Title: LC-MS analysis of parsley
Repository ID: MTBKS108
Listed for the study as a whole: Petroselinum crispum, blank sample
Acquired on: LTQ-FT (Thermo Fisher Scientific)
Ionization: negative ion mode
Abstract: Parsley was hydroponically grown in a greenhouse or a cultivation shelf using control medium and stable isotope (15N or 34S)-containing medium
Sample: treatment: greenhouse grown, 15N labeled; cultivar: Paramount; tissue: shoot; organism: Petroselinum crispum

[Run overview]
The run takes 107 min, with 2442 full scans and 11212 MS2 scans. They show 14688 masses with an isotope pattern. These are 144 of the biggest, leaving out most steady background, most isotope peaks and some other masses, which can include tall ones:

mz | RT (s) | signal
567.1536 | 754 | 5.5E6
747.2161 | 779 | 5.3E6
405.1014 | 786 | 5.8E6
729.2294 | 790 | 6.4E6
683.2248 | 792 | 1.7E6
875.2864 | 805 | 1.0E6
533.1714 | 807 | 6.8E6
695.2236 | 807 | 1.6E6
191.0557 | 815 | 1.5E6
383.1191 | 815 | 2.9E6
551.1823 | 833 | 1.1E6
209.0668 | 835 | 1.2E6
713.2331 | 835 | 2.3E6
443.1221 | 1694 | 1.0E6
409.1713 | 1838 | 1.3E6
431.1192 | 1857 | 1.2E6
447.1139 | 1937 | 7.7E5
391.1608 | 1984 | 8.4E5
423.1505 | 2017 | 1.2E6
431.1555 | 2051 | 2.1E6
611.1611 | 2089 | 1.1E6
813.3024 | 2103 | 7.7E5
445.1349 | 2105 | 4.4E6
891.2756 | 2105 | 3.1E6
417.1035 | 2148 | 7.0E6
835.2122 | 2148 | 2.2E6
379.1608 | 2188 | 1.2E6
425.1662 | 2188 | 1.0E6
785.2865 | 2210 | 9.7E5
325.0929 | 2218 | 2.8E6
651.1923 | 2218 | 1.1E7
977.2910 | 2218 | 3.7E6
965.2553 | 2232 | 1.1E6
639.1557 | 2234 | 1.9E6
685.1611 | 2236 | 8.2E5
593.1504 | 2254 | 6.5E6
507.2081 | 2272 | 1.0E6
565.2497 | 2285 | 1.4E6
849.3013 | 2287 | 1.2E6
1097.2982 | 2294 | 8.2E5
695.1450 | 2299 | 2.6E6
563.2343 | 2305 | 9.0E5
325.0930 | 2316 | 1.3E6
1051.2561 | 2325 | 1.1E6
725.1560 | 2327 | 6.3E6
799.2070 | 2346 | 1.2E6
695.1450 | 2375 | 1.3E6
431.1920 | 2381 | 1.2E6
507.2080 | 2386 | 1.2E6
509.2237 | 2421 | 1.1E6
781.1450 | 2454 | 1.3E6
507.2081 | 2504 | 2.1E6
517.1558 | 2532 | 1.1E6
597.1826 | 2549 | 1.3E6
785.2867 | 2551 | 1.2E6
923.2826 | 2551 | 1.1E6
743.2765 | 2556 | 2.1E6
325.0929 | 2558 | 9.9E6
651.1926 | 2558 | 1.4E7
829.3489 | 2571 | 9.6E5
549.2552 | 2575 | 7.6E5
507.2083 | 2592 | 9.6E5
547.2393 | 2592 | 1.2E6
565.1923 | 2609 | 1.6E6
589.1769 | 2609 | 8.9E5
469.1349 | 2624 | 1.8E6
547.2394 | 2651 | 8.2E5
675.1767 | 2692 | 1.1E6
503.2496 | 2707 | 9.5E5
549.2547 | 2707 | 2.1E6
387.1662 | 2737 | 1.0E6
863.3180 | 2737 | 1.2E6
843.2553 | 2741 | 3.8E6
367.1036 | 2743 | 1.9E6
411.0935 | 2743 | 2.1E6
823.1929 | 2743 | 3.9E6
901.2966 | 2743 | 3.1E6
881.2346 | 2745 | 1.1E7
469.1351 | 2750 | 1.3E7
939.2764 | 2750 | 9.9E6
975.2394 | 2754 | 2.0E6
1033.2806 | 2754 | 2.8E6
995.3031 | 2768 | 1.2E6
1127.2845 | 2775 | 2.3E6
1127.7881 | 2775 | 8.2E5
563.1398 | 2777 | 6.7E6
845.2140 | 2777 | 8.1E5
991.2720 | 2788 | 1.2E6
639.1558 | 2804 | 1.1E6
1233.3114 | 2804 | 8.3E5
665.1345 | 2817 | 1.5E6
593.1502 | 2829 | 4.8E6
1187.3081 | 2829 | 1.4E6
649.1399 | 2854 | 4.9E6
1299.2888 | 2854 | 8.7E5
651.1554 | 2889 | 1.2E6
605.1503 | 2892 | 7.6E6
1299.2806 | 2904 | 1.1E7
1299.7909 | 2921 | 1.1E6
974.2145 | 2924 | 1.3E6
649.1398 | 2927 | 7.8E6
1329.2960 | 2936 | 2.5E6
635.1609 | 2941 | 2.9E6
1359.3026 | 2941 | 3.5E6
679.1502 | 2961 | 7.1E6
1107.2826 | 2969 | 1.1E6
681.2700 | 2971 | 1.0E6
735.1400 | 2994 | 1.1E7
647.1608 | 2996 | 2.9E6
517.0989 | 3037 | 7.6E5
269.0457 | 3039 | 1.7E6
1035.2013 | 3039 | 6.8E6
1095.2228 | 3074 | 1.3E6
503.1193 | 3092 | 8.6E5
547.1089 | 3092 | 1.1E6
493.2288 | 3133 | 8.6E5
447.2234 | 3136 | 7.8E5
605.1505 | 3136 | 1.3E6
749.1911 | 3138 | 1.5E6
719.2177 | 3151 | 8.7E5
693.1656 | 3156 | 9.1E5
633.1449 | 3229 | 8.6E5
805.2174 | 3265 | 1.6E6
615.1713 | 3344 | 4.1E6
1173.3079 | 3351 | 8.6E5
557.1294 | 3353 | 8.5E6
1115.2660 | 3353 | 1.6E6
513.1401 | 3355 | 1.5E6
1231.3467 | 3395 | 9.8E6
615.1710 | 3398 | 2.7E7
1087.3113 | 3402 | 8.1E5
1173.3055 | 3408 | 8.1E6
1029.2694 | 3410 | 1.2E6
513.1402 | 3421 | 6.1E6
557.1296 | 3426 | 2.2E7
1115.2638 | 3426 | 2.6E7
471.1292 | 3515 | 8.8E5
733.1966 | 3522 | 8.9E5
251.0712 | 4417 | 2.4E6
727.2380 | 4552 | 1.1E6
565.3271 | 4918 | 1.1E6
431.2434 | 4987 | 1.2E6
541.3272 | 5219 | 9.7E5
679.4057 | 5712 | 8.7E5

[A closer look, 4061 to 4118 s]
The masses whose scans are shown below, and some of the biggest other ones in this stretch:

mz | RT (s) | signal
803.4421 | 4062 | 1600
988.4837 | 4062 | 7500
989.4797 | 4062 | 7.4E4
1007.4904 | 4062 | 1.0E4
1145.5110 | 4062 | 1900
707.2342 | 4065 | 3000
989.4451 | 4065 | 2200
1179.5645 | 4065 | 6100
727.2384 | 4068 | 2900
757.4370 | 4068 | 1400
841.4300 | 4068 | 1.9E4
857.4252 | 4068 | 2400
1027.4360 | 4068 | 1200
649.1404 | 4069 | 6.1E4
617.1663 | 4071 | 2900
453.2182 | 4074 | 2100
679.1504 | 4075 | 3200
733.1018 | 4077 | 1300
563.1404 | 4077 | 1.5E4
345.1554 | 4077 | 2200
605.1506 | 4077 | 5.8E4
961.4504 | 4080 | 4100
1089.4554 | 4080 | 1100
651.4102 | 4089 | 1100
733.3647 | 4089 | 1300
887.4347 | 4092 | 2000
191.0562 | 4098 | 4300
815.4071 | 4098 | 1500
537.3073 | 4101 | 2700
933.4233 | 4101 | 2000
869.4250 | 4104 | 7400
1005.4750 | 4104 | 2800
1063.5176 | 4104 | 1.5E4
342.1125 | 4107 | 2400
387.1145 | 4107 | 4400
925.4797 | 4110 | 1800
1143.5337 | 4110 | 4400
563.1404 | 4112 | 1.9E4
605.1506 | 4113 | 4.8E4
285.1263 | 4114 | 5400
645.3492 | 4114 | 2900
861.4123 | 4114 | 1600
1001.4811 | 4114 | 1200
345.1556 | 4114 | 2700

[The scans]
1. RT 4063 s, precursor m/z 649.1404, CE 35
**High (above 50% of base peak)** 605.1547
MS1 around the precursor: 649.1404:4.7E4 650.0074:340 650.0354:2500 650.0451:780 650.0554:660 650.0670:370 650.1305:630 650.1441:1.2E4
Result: Ion formula probably C29H29O17-. This scan alone may not settle the call.

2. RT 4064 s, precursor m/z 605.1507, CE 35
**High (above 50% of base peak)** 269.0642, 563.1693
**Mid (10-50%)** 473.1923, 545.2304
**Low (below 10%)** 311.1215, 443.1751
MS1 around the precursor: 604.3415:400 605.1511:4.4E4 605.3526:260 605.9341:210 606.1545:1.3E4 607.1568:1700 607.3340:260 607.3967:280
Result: Composition C28H29O15-; not identified further. This scan alone may not settle the call. Some main peaks are unassigned, so the spectrum may be mixed.

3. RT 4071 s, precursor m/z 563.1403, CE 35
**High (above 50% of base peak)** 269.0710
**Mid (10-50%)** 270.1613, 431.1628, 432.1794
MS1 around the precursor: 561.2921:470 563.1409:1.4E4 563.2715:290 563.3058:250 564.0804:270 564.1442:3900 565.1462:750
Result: Composition C26H27O14-; not identified further. This scan alone may not settle the call. Some main peaks are unassigned, so the spectrum may be mixed.

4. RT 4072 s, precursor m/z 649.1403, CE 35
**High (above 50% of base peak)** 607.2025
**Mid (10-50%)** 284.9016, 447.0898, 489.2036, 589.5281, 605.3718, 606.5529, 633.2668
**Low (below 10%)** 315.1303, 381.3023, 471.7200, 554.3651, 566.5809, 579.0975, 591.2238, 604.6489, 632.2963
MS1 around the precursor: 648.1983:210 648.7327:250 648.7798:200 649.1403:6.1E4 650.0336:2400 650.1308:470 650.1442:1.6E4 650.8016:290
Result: Ion formula probably C29H29O17-. Some main peaks are unassigned, so the spectrum may be mixed.

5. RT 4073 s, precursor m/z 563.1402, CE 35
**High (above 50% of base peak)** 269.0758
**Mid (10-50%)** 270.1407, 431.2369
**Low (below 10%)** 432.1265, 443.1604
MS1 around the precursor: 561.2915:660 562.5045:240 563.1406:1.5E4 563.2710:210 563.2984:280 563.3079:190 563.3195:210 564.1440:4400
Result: Ion formula probably C26H27O14-. This scan alone may not settle the call. Some main peaks are unassigned, so the spectrum may be mixed.

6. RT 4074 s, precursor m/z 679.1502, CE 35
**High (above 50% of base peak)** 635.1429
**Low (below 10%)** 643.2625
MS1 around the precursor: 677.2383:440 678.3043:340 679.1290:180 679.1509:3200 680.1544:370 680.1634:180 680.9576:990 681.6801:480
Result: Ranked ion formulas (unconfirmed): C41H25F2N2O4S- 0.12. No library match.

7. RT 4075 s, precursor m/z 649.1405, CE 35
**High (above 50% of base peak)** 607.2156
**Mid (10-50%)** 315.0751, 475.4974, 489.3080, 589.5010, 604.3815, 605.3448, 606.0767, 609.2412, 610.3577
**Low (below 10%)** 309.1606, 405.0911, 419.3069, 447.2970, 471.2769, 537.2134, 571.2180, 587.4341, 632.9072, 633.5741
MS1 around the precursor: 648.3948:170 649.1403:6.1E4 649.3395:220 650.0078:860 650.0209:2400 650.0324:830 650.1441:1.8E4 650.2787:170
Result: Ion formula probably C29H29O17-. This scan alone may not settle the call. Some main peaks are unassigned, so the spectrum may be mixed.

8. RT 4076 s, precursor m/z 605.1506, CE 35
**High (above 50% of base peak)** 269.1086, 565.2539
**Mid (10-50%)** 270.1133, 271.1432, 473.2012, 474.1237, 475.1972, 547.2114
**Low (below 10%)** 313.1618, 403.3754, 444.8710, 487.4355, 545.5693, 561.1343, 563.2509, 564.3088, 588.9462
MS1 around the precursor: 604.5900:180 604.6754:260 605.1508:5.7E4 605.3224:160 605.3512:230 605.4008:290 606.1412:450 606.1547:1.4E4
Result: Ion formula probably C28H29O15-. This scan alone may not settle the call. Some main peaks are unassigned, so the spectrum may be mixed.

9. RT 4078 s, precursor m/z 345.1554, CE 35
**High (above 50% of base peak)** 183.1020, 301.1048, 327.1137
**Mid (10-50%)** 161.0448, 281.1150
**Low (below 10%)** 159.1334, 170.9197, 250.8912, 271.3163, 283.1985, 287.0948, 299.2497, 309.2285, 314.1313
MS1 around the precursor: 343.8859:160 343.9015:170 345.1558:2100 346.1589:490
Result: Neutral losses: C6H10O5 to 183.1020. Assigned ions: 183.1020 C10H15O3-, 161.0448 C6H9O5-. Ion formula probably C16H25O8-. Some main peaks are unassigned, so the spectrum may be mixed.

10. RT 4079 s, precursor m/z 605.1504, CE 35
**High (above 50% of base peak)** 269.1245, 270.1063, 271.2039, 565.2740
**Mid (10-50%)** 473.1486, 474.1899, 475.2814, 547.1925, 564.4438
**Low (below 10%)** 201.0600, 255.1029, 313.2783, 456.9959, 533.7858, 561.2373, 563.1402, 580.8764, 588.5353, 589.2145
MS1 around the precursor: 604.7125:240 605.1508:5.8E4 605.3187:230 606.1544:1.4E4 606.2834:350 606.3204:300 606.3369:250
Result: Ion formula probably C28H29O15-. This scan alone may not settle the call. Some main peaks are unassigned, so the spectrum may be mixed.

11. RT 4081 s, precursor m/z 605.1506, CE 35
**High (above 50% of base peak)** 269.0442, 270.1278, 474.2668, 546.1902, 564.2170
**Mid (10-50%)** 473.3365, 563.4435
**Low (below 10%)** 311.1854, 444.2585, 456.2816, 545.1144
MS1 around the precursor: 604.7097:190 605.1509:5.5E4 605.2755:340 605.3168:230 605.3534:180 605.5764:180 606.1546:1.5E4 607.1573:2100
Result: Ion formula probably C28H29O15-. This scan alone may not settle the call. Some main peaks are unassigned, so the spectrum may be mixed.

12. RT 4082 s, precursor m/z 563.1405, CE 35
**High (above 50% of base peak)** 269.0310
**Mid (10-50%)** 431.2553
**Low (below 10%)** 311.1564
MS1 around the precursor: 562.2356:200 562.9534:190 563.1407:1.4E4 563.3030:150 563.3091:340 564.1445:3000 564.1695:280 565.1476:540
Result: Composition C26H27O14-; not identified further. (p = 0.91)

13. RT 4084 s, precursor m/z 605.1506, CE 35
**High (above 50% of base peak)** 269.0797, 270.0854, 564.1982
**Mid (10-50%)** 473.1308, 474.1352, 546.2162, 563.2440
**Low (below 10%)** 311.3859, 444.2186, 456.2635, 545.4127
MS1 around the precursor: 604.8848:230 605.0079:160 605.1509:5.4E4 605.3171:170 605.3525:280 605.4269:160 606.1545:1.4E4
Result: Ion formula probably C28H29O15-. This scan alone may not settle the call. Some main peaks are unassigned, so the spectrum may be mixed.

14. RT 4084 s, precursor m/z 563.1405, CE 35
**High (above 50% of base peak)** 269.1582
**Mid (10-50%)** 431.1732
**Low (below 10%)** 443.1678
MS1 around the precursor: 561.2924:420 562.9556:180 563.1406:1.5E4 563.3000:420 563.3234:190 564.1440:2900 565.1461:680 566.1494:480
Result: Composition C26H27O14-; not identified further. This scan alone may not settle the call.

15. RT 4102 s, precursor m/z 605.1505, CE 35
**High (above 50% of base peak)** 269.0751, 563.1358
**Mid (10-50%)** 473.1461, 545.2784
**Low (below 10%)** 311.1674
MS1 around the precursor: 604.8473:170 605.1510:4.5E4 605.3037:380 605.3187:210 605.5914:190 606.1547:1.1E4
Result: Ion formula probably C28H29O15-. Some main peaks are unassigned, so the spectrum may be mixed.

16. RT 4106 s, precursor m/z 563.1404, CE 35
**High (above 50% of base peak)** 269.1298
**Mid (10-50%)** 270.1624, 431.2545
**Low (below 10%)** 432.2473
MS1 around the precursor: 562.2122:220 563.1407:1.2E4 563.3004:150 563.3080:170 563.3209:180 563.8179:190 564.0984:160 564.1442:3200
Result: Composition C26H27O14-; not identified further. This scan alone may not settle the call. Some main peaks are unassigned, so the spectrum may be mixed.

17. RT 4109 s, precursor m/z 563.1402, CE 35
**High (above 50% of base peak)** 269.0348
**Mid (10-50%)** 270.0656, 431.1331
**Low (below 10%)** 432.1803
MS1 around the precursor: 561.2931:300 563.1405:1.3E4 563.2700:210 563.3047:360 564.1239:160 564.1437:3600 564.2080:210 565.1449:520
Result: Composition C26H27O14-; not identified further. This scan alone may not settle the call. Some main peaks are unassigned, so the spectrum may be mixed.

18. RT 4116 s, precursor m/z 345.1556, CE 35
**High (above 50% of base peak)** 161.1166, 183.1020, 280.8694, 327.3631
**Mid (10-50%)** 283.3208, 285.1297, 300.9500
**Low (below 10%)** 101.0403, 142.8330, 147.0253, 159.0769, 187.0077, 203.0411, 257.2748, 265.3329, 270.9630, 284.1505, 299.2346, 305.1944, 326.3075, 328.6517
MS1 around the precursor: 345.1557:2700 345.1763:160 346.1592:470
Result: Neutral losses: C6H10O5 to 183.1020. Formula: undetermined. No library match.

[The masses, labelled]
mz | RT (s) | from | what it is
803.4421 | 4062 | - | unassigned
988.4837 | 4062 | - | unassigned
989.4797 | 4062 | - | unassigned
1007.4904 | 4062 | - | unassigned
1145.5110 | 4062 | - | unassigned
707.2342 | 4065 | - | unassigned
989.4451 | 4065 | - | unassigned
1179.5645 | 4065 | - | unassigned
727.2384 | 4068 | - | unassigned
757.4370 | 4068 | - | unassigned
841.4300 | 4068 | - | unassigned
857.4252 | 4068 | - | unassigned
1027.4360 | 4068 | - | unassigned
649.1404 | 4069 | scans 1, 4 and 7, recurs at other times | tentatively C29H29O17- (perhaps background, or a peak's tail)
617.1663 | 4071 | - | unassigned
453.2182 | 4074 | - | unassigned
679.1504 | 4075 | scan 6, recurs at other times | unassigned (perhaps background, or a peak's tail)
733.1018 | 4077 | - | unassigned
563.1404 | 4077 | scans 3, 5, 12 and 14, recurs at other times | probably C26H27O14- (the spectrum may be mixed) (perhaps background, or a peak's tail)
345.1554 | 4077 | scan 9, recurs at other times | tentatively C16H25O8- (the spectrum may be mixed) (perhaps background, or a peak's tail)
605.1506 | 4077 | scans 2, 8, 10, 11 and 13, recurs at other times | probably C28H29O15- (the spectrum may be mixed) (perhaps background, or a peak's tail)
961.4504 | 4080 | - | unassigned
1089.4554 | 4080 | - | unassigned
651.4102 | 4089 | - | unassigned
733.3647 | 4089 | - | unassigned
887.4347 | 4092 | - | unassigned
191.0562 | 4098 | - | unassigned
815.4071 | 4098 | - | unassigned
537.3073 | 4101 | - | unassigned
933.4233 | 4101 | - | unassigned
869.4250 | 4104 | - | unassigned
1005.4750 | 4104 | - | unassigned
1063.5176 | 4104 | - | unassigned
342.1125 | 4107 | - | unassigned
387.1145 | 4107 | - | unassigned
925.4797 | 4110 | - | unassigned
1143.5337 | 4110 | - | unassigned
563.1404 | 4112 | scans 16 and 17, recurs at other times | probably C26H27O14- (the spectrum may be mixed) (perhaps background, or a peak's tail)
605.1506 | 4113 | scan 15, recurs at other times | tentatively C28H29O15- (the spectrum may be mixed) (perhaps background, or a peak's tail)
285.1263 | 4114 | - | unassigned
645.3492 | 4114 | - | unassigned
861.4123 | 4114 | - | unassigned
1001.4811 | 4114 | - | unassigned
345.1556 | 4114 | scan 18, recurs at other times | unassigned (perhaps background, or a peak's tail)